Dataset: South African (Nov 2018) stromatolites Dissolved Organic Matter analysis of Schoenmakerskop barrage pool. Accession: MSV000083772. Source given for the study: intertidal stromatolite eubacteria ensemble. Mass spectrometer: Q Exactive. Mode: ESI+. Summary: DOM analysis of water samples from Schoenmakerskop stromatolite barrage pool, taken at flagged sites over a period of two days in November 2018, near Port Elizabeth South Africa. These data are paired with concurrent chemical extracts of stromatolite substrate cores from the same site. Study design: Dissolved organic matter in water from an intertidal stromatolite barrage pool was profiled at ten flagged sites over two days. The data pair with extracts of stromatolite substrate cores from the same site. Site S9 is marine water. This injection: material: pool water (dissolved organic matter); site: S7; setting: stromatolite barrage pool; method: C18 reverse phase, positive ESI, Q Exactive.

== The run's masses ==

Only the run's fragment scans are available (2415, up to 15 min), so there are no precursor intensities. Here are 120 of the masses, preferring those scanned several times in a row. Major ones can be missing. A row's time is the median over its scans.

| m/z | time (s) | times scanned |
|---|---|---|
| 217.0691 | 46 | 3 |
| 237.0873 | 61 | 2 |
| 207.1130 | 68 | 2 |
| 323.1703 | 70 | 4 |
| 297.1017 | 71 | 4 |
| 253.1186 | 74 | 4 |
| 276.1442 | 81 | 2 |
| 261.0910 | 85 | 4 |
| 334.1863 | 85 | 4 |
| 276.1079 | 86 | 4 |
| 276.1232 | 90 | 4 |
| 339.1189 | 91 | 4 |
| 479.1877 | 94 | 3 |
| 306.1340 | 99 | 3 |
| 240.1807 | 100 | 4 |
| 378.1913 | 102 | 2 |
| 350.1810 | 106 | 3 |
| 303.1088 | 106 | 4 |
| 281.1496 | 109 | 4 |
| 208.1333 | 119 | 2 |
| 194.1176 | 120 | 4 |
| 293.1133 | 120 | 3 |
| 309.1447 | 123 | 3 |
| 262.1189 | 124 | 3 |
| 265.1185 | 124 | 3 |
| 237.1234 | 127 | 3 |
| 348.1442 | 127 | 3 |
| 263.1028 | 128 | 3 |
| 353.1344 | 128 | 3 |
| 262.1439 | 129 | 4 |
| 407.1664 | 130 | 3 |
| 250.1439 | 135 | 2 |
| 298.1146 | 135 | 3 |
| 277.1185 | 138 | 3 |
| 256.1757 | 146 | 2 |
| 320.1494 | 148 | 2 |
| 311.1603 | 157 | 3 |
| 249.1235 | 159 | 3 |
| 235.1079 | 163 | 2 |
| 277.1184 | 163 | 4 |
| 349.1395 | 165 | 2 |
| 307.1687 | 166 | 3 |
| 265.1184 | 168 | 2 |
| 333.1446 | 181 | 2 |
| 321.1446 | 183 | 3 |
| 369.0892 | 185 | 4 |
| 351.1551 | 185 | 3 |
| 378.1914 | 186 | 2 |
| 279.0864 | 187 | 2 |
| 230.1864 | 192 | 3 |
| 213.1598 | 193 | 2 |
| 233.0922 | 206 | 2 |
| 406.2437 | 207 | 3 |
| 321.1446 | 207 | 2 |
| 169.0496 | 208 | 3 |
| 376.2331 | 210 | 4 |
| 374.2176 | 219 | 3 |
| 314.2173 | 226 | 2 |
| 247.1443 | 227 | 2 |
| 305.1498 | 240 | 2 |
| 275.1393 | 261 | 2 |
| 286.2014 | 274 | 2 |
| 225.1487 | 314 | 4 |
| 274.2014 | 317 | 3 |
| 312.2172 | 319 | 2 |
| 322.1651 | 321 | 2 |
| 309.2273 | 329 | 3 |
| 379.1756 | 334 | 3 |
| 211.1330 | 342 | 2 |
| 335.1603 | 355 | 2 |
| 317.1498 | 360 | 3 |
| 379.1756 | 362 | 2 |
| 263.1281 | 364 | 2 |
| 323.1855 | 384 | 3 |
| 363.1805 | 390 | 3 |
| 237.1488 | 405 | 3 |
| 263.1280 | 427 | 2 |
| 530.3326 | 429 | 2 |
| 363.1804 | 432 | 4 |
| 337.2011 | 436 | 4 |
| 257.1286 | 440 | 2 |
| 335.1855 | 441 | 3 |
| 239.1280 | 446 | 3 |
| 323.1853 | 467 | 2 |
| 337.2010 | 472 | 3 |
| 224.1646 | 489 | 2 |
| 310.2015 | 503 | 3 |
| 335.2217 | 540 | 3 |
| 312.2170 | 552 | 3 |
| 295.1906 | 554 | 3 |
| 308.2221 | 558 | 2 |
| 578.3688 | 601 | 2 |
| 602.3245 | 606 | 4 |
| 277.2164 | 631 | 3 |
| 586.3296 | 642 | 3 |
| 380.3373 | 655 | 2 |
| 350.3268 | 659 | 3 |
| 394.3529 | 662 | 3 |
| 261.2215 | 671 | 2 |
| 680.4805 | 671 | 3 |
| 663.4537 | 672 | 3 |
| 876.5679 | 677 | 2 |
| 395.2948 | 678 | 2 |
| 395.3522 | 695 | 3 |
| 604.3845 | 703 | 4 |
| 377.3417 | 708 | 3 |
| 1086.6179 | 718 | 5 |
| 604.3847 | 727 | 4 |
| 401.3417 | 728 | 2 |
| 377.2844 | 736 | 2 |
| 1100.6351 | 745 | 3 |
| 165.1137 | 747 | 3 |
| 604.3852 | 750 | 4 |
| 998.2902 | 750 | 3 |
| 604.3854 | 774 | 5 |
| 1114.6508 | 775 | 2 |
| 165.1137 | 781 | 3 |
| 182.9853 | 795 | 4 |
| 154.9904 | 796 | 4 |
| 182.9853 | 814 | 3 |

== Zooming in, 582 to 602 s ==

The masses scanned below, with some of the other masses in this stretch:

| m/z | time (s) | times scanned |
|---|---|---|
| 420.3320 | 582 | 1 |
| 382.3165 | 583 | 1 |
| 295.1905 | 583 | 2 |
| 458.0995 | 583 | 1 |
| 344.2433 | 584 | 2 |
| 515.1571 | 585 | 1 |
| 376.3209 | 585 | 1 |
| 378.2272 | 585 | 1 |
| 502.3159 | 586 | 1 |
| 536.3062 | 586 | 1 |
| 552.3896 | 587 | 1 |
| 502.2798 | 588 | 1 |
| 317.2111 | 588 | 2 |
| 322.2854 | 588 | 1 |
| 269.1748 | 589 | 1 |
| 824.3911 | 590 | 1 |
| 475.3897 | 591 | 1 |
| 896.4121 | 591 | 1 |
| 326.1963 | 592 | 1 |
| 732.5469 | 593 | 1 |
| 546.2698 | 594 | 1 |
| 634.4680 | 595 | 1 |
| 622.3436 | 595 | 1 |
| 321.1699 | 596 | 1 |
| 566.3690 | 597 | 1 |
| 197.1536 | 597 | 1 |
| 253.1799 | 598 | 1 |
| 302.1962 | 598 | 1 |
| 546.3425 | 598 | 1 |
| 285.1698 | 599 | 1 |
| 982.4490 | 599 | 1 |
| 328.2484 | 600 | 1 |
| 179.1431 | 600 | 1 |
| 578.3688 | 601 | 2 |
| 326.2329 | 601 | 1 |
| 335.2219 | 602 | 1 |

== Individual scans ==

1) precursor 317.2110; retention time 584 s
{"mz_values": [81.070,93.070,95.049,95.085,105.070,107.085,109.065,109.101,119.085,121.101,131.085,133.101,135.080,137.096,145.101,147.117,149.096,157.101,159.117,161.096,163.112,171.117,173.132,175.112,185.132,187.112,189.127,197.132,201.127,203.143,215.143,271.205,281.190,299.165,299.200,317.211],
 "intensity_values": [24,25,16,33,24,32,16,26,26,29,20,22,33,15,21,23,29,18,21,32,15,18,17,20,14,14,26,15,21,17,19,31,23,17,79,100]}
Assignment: Ion formula C20H29O3+; adduct and structure open. Confidence 1.00.
Peaks:
81.070 C6H9+
93.070 C7H9+
95.049 C6H7O+
95.085 C7H11+
105.070 C8H9+
107.085 C8H11+
109.065 C7H9O+
109.101 C8H13+
119.085 C9H11+
131.085 C10H11+
137.096 C9H13O+
147.117 C11H15+
149.096 C10H13O+
157.101 C12H13+
159.117 C12H15+
161.096 C11H13O+
163.112 C11H15O+
171.117 C13H15+
173.132 C13H17+
175.112 C12H15O+
185.132 C14H17+
187.112 C13H15O+
189.127 C13H17O+
197.132 C15H17+
201.127 C14H17O+
203.143 C14H19O+
215.143 C15H19O+
271.205 C19H27O+ loss of CH2O2
281.190 C20H25O+ loss of 2 H2O
299.200 C20H27O2+ loss of H2O
317.211 C20H29O3+ (precursor)

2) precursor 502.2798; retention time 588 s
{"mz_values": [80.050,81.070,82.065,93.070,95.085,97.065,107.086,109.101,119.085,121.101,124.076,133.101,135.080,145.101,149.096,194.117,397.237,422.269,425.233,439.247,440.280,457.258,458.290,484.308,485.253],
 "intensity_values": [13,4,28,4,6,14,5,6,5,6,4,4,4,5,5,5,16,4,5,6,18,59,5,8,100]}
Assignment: Ion formula C28H40NO7+; adduct and structure open. Confidence 0.97.
Peaks:
81.070 C6H9+
93.070 C7H9+
95.085 C7H11+
97.065 C6H9O+
107.086 C8H11+
109.101 C8H13+
119.085 C9H11+
149.096 C10H13O+
194.117 C11H16NO2+
397.237 C25H33O4+
422.269 C27H36NO3+ loss of CH4O4
425.233 C26H33O5+ loss of C2H7NO2
439.247 C27H35O5+ loss of CH5NO2
440.280 C27H38NO4+ loss of CH2O3
457.258 C27H37O6+ loss of CH3NO
458.290 C27H40NO5+ loss of CO2
485.253 C28H37O7+ loss of NH3

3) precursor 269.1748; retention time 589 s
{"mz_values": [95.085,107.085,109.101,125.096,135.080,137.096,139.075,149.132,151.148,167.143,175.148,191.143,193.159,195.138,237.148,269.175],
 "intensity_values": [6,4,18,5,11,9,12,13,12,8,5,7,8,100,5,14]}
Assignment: Likely formula C15H24O4 ([M+H]+, ion C15H25O4+). Confidence 0.91.
Peaks:
95.085 C7H11+
107.085 C8H11+
109.101 C8H13+
125.096 C8H13O+
137.096 C9H13O+
139.075 C8H11O2+
149.132 C11H17+
151.148 C11H19+
167.143 C11H19O+
175.148 C13H19+ loss of C2H6O4
191.143 C13H19O+ loss of C2H6O3
193.159 C13H21O+ loss of C2H4O3
195.138 C12H19O2+ loss of C3H6O2
237.148 C14H21O3+ loss of CH4O
269.175 C15H25O4+ (precursor)

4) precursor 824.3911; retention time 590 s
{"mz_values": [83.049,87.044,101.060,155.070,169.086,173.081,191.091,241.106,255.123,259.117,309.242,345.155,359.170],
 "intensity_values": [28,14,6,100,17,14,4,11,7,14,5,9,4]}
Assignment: Likely formula C37H58O19 ([M+NH4]+, ion C37H62NO19+). Confidence 0.81.
Peaks:
83.049 C5H7O+
87.044 C4H7O2+
101.060 C5H9O2+
155.070 C8H11O3+
169.086 C9H13O3+
173.081 C8H13O4+
191.091 C8H15O5+
241.106 C12H17O5+
255.123 C13H19O5+
259.117 C12H19O6+
309.242 C19H33O3+
345.155 C16H25O8+
359.170 C17H27O8+
Candidates for C37H58O19 [M+NH4]+, with the chance of each:
COC(=O)CC(C)OC(=O)CC(C)OC(=O)CC(C)OC(=O)CC(C)OC(=O)CC(C)OC(=O)CC(C)OC(=O)CC(C)OC(=O)CC(C)OC(=O)CC(C)O (in silico): 11%
other: 89%

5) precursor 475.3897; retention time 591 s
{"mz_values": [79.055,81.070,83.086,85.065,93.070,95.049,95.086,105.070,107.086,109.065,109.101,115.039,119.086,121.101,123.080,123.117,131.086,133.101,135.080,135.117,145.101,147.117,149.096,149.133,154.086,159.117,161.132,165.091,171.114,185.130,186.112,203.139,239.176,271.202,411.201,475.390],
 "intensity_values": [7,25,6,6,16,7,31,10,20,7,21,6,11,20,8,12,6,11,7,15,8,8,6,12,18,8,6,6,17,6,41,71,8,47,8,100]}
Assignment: Tentative composition C29H51N2O3+. Confidence 0.56.
Peaks:
79.055 C6H7+
81.070 C6H9+
83.086 C6H11+
85.065 C5H9O+
93.070 C7H9+
95.049 C6H7O+
95.086 C7H11+
105.070 C8H9+
107.086 C8H11+
109.065 C7H9O+
109.101 C8H13+
115.039 C5H7O3+
119.086 C9H11+
123.117 C9H15+
131.086 C10H11+
135.117 C10H15+
147.117 C11H15+
149.096 C10H13O+
149.133 C11H17+
154.086 C8H12NO2+
159.117 C12H15+
161.132 C12H17+
165.091 C10H13O2+
171.114 C8H15N2O2+
186.112 C9H16NO3+
203.139 C9H19N2O3+
239.176 C13H23N2O2+
271.202 C14H27N2O3+
475.390 C29H51N2O3+ (precursor)

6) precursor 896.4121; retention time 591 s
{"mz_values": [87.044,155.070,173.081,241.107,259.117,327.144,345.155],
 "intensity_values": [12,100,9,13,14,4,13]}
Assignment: [M+NH4]+ of C40H62O21, probably CC(O)CC(=O)OC(C)CC(=O)OC(C)CC(=O)OC(C)CC(=O)OC(C)CC(=O)OC(C)CC(=O)OC(C)CC(=O)OC(C)CC(=O)OC(C)CC(=O)OC(C)CC(=O)O. Confidence 0.71. Likely class: Carboxylic acids and derivatives.
Peaks:
87.044 C4H7O2+
155.070 C8H11O3+
173.081 C8H13O4+
241.107 C12H17O5+
259.117 C12H19O6+
327.144 C16H23O7+
345.155 C16H25O8+
Candidates for C40H62O21 [M+NH4]+, with the chance of each:
CC(O)CC(=O)OC(C)CC(=O)OC(C)CC(=O)OC(C)CC(=O)OC(C)CC(=O)OC(C)CC(=O)OC(C)CC(=O)OC(C)CC(=O)OC(C)CC(=O)OC(C)CC(=O)O: 71%
other: 29%

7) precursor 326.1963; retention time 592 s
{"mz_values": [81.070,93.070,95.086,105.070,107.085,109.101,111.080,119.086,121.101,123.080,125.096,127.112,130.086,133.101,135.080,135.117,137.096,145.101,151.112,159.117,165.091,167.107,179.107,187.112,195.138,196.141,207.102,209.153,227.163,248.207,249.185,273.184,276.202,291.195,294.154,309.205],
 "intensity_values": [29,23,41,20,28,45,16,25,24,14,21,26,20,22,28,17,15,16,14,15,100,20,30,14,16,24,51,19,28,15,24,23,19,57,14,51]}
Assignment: Ion formula C17H28NO5+; adduct and structure open. Confidence 0.94.
Peaks:
81.070 C6H9+
93.070 C7H9+
95.086 C7H11+
105.070 C8H9+
107.085 C8H11+
109.101 C8H13+
111.080 C7H11O+
119.086 C9H11+
125.096 C8H13O+
127.112 C8H15O+
135.117 C10H15+
137.096 C9H13O+
151.112 C10H15O+
159.117 C12H15+
165.091 C10H13O2+
167.107 C10H15O2+
179.107 C11H15O2+
195.138 C12H19O2+
207.102 C12H15O3+
209.153 C13H21O2+
227.163 C13H23O3+ loss of C4H5NO2
249.185 C16H25O2+ loss of CH3NO3

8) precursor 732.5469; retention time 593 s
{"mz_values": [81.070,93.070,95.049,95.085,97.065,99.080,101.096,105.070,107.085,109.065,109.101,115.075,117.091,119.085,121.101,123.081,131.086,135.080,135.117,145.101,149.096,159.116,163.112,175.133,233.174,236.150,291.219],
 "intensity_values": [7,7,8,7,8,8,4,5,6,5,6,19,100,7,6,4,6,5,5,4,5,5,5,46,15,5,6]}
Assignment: Tentatively PPG (12), CC(O)COC(C)COC(C)COC(C)COC(C)COC(C)COC(C)COC(C)COC(C)COC(C)COC(C)COC(C)CO (C36H74O13, [M+NH4]+). Confidence 0.65.
Peaks:
81.070 C6H9+
93.070 C7H9+
95.049 C6H7O+
95.085 C7H11+
97.065 C6H9O+
99.080 C6H11O+
101.096 C6H13O+
105.070 C8H9+
107.085 C8H11+
109.065 C7H9O+
109.101 C8H13+
115.075 C6H11O2+
117.091 C6H13O2+
119.085 C9H11+
131.086 C10H11+
135.117 C10H15+
149.096 C10H13O+
159.116 C12H15+
163.112 C11H15O+
175.133 C9H19O3+
233.174 C12H25O4+
236.150 C10H22NO5+
Candidates for C36H74O13 [M+NH4]+, with the chance of each:
PPG (12), CC(O)COC(C)COC(C)COC(C)COC(C)COC(C)COC(C)COC(C)COC(C)COC(C)COC(C)COC(C)CO: 65%
OCCCOCCCOCCCOCCCOCCCOCCCOCCCOCCCOCCCOCCCOCCCOCCCO: 5%
other: 30%

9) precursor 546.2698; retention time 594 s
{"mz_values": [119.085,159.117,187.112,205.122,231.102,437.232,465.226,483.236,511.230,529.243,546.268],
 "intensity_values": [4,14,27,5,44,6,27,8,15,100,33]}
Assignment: Likely formula C29H36O9 ([M+NH4]+, ion C29H40NO9+). Confidence 0.82.
Peaks:
119.085 C9H11+
159.117 C12H15+
187.112 C13H15O+
205.122 C13H17O2+
231.102 C14H15O3+
437.232 C27H33O5+
465.226 C28H33O6+
483.236 C28H35O7+ loss of CH5NO2
529.243 C29H37O9+ loss of NH3
546.268 C29H40NO9+ (precursor)

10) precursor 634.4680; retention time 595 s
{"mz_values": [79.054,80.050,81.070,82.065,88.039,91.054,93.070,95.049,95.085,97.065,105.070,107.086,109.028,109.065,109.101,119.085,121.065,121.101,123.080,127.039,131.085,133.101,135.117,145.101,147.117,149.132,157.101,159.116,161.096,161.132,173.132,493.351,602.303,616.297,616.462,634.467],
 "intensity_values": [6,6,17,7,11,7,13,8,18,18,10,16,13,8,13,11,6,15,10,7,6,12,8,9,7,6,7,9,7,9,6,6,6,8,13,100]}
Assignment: Ion formula C37H64NO7+; adduct and structure open. A better scan would help confirm this. Confidence 0.94.
Peaks:
79.054 C6H7+
80.050 C5H6N+
81.070 C6H9+
82.065 C5H8N+
88.039 C3H6NO2+
91.054 C7H7+
93.070 C7H9+
95.049 C6H7O+
95.085 C7H11+
97.065 C6H9O+
105.070 C8H9+
107.086 C8H11+
109.028 C6H5O2+
109.065 C7H9O+
109.101 C8H13+
119.085 C9H11+
121.065 C8H9O+
127.039 C6H7O3+
131.085 C10H11+
135.117 C10H15+
147.117 C11H15+
149.132 C11H17+
157.101 C12H13+
159.116 C12H15+
161.096 C11H13O+
161.132 C12H17+
173.132 C13H17+
493.351 C29H49O6+
634.467 C37H64NO7+ (precursor)

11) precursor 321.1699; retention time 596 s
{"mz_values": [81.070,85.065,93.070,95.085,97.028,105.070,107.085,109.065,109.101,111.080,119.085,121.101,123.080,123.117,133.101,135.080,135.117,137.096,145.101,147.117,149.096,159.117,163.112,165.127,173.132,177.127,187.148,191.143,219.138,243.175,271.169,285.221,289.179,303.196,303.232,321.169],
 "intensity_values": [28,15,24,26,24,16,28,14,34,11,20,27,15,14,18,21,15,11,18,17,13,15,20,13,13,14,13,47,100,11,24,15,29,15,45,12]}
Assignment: Tentative composition C18H25O5+. Confidence 0.84.
Peaks:
81.070 C6H9+
85.065 C5H9O+
93.070 C7H9+
95.085 C7H11+
97.028 C5H5O2+
105.070 C8H9+
107.085 C8H11+
109.065 C7H9O+
109.101 C8H13+
111.080 C7H11O+
119.085 C9H11+
123.117 C9H15+
135.117 C10H15+
137.096 C9H13O+
147.117 C11H15+
149.096 C10H13O+
159.117 C12H15+
163.112 C11H15O+
165.127 C11H17O+
173.132 C13H17+
177.127 C12H17O+
187.148 C14H19+
191.143 C13H19O+
219.138 C14H19O2+
243.175 C17H23O+ loss of CH2O4
321.169 C18H25O5+ (precursor)

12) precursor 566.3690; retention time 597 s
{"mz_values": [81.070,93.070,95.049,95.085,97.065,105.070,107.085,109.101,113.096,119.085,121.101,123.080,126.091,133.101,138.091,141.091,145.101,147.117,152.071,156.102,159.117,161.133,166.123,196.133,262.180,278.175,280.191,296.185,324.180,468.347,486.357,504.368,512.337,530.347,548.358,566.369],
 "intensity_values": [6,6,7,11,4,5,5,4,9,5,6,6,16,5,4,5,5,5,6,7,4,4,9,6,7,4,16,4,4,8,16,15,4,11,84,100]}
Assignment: Tentative composition C31H52NO8+. Confidence 0.82.
Peaks:
81.070 C6H9+
93.070 C7H9+
95.049 C6H7O+
95.085 C7H11+
97.065 C6H9O+
105.070 C8H9+
107.085 C8H11+
109.101 C8H13+
113.096 C7H13O+
119.085 C9H11+
126.091 C7H12NO+
138.091 C8H12NO+
141.091 C8H13O2+
147.117 C11H15+
152.071 C8H10NO2+
156.102 C8H14NO2+
159.117 C12H15+
161.133 C12H17+
166.123 C10H16NO+
196.133 C11H18NO2+
262.180 C16H24NO2+
278.175 C16H24NO3+
280.191 C16H26NO3+
296.185 C16H26NO4+
324.180 C17H26NO5+
468.347 C30H46NO3+
486.357 C30H48NO4+ loss of CH4O4
504.368 C30H50NO5+ loss of CH2O3
512.337 C31H46NO5+ loss of 3 H2O
530.347 C31H48NO6+ loss of 2 H2O
548.358 C31H50NO7+ loss of H2O
566.369 C31H52NO8+ (precursor)

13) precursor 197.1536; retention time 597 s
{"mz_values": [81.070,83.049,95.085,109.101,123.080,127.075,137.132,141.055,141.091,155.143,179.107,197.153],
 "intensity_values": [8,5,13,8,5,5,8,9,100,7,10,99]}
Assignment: Ion formula C12H21O2+; adduct and structure open. Confidence 1.00.
Peaks:
81.070 C6H9+
83.049 C5H7O+
95.085 C7H11+
109.101 C8H13+ loss of C4H8O2
127.075 C7H11O2+ loss of C5H10
137.132 C10H17+ loss of C2H4O2
141.091 C8H13O2+ loss of C4H8
155.143 C10H19O+ loss of C2H2O
197.153 C12H21O2+ (precursor)

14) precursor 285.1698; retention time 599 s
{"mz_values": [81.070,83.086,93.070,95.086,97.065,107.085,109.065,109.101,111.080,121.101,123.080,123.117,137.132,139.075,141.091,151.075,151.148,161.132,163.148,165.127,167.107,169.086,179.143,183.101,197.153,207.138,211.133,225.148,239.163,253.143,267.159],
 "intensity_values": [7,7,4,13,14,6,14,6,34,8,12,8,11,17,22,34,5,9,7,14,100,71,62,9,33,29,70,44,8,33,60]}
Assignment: Ion formula C15H25O5+; adduct and structure open. Confidence 0.99.
Peaks:
81.070 C6H9+
83.086 C6H11+
93.070 C7H9+
95.086 C7H11+
97.065 C6H9O+
107.085 C8H11+
109.065 C7H9O+
109.101 C8H13+
111.080 C7H11O+
123.117 C9H15+
137.132 C10H17+
139.075 C8H11O2+
141.091 C8H13O2+
151.075 C9H11O2+
151.148 C11H19+
161.132 C12H17+
163.148 C12H19+
165.127 C11H17O+
167.107 C10H15O2+
169.086 C9H13O3+
179.143 C12H19O+
183.101 C10H15O3+
197.153 C12H21O2+ loss of C3H4O3
207.138 C13H19O2+ loss of C2H6O3
211.133 C12H19O3+ loss of C3H6O2
225.148 C13H21O3+ loss of C2H4O2
253.143 C14H21O4+ loss of CH4O
267.159 C15H23O4+ loss of H2O

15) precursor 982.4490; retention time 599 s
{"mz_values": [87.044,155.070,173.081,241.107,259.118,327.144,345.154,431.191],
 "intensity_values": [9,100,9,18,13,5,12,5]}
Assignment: Likely formula C44H68O23 ([M+NH4]+, ion C44H72NO23+). Confidence 0.87.
Peaks:
87.044 C4H7O2+
155.070 C8H11O3+
173.081 C8H13O4+
241.107 C12H17O5+
259.118 C12H19O6+
327.144 C16H23O7+
345.154 C16H25O8+
431.191 C20H31O10+
Candidates for C44H68O23 [M+NH4]+, with the chance of each:
CC(O)CC(=O)OC(C)CC(=O)OC(C)CC(=O)OC(C)CC(=O)OC(C)CC(=O)OC(C)CC(=O)OC(C)CC(=O)OC(C)CC(=O)OC(C)CC(=O)OC(C)CC(=O)OC(C)CC(=O)O (in silico): 20%
other: 80%

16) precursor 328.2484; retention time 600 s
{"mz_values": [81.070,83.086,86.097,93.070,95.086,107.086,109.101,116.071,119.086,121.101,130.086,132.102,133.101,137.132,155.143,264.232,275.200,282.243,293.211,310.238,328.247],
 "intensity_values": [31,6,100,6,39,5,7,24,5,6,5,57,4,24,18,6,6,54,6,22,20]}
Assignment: Likely formula C18H33NO4 ([M+H]+, ion C18H34NO4+). Confidence 0.94. Likely class: Carboxylic acids and derivatives.
Peaks:
81.070 C6H9+
83.086 C6H11+
86.097 C5H12N+
93.070 C7H9+
95.086 C7H11+
107.086 C8H11+
109.101 C8H13+
116.071 C5H10NO2+
119.086 C9H11+
130.086 C6H12NO2+
132.102 C6H14NO2+
137.132 C10H17+
155.143 C10H19O+
264.232 C17H30NO+ loss of CH2O2 + H2O
275.200 C18H27O2+ loss of 2 H2O + NH3
282.243 C17H32NO2+ loss of CH2O2
293.211 C18H29O3+ loss of H2O + NH3
310.238 C18H32NO3+ loss of H2O
328.247 C18H34NO4+ (precursor)

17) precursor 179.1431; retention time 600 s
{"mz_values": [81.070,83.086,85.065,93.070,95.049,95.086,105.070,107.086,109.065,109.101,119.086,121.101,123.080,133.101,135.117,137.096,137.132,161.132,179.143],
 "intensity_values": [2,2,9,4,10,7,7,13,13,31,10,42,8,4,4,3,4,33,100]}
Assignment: Ion formula C12H19O+; adduct and structure open. Confidence 1.00.
Peaks:
81.070 C6H9+ loss of C6H10O
83.086 C6H11+ loss of C6H8O
85.065 C5H9O+ loss of C7H10
93.070 C7H9+ loss of C5H10O
95.049 C6H7O+ loss of C6H12
95.086 C7H11+ loss of C5H8O
105.070 C8H9+ loss of C4H10O
107.086 C8H11+ loss of C4H8O
109.065 C7H9O+ loss of C5H10
109.101 C8H13+ loss of C4H6O
119.086 C9H11+ loss of C3H8O
135.117 C10H15+ loss of C2H4O
137.096 C9H13O+ loss of C3H6
137.132 C10H17+ loss of C2H2O
161.132 C12H17+ loss of H2O
179.143 C12H19O+ (precursor)

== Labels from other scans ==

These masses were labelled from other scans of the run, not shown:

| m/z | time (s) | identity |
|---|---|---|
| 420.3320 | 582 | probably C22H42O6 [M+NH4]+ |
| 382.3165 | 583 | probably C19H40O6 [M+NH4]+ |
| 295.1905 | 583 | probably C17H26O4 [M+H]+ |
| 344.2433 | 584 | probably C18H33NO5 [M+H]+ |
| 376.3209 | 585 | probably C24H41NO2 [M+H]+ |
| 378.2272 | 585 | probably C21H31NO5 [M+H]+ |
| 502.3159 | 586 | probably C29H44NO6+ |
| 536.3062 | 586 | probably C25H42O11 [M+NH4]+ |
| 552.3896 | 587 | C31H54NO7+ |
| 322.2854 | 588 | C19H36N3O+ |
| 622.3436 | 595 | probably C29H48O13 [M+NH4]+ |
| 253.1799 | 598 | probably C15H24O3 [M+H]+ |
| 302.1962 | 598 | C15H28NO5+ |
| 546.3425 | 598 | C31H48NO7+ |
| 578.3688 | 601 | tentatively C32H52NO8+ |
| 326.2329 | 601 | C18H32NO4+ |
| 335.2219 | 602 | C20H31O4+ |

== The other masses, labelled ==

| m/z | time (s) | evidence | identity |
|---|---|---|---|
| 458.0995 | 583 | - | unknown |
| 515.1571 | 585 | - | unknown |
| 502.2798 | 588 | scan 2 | C28H40NO7+ |
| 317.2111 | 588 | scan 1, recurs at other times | C20H29O3+ (perhaps background, or a peak's tail) |
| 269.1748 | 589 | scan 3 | probably C15H24O4 [M+H]+ |
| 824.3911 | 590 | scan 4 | probably C37H58O19 [M+NH4]+ |
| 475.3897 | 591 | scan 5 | tentatively C29H51N2O3+ |
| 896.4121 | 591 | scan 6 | likely CC(O)CC(=O)OC(C)CC(=O)OC(C)CC(=O)OC(C)CC(=O)OC(C)CC(=O)OC(C)CC(=O)OC(C)CC(=O)OC(C)CC(=O)OC(C)CC(=O)OC(C)CC(=O)O, C40H62O21 [M+NH4]+ |
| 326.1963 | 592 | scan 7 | C17H28NO5+ |
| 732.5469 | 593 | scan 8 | tentatively PPG (12), C36H74O13 [M+NH4]+, usually a lab contaminant |
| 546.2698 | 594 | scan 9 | probably C29H36O9 [M+NH4]+ |
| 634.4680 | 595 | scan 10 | probably C37H64NO7+ |
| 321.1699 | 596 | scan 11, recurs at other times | tentatively C18H25O5+ (perhaps background, or a peak's tail) |
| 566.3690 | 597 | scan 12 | tentatively C31H52NO8+ |
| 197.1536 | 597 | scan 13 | C12H21O2+ |
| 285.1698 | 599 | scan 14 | C15H25O5+ |
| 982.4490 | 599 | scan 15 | probably C44H68O23 [M+NH4]+ |
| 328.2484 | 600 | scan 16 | probably C18H33NO4 [M+H]+ |
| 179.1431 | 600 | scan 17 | C12H19O+ |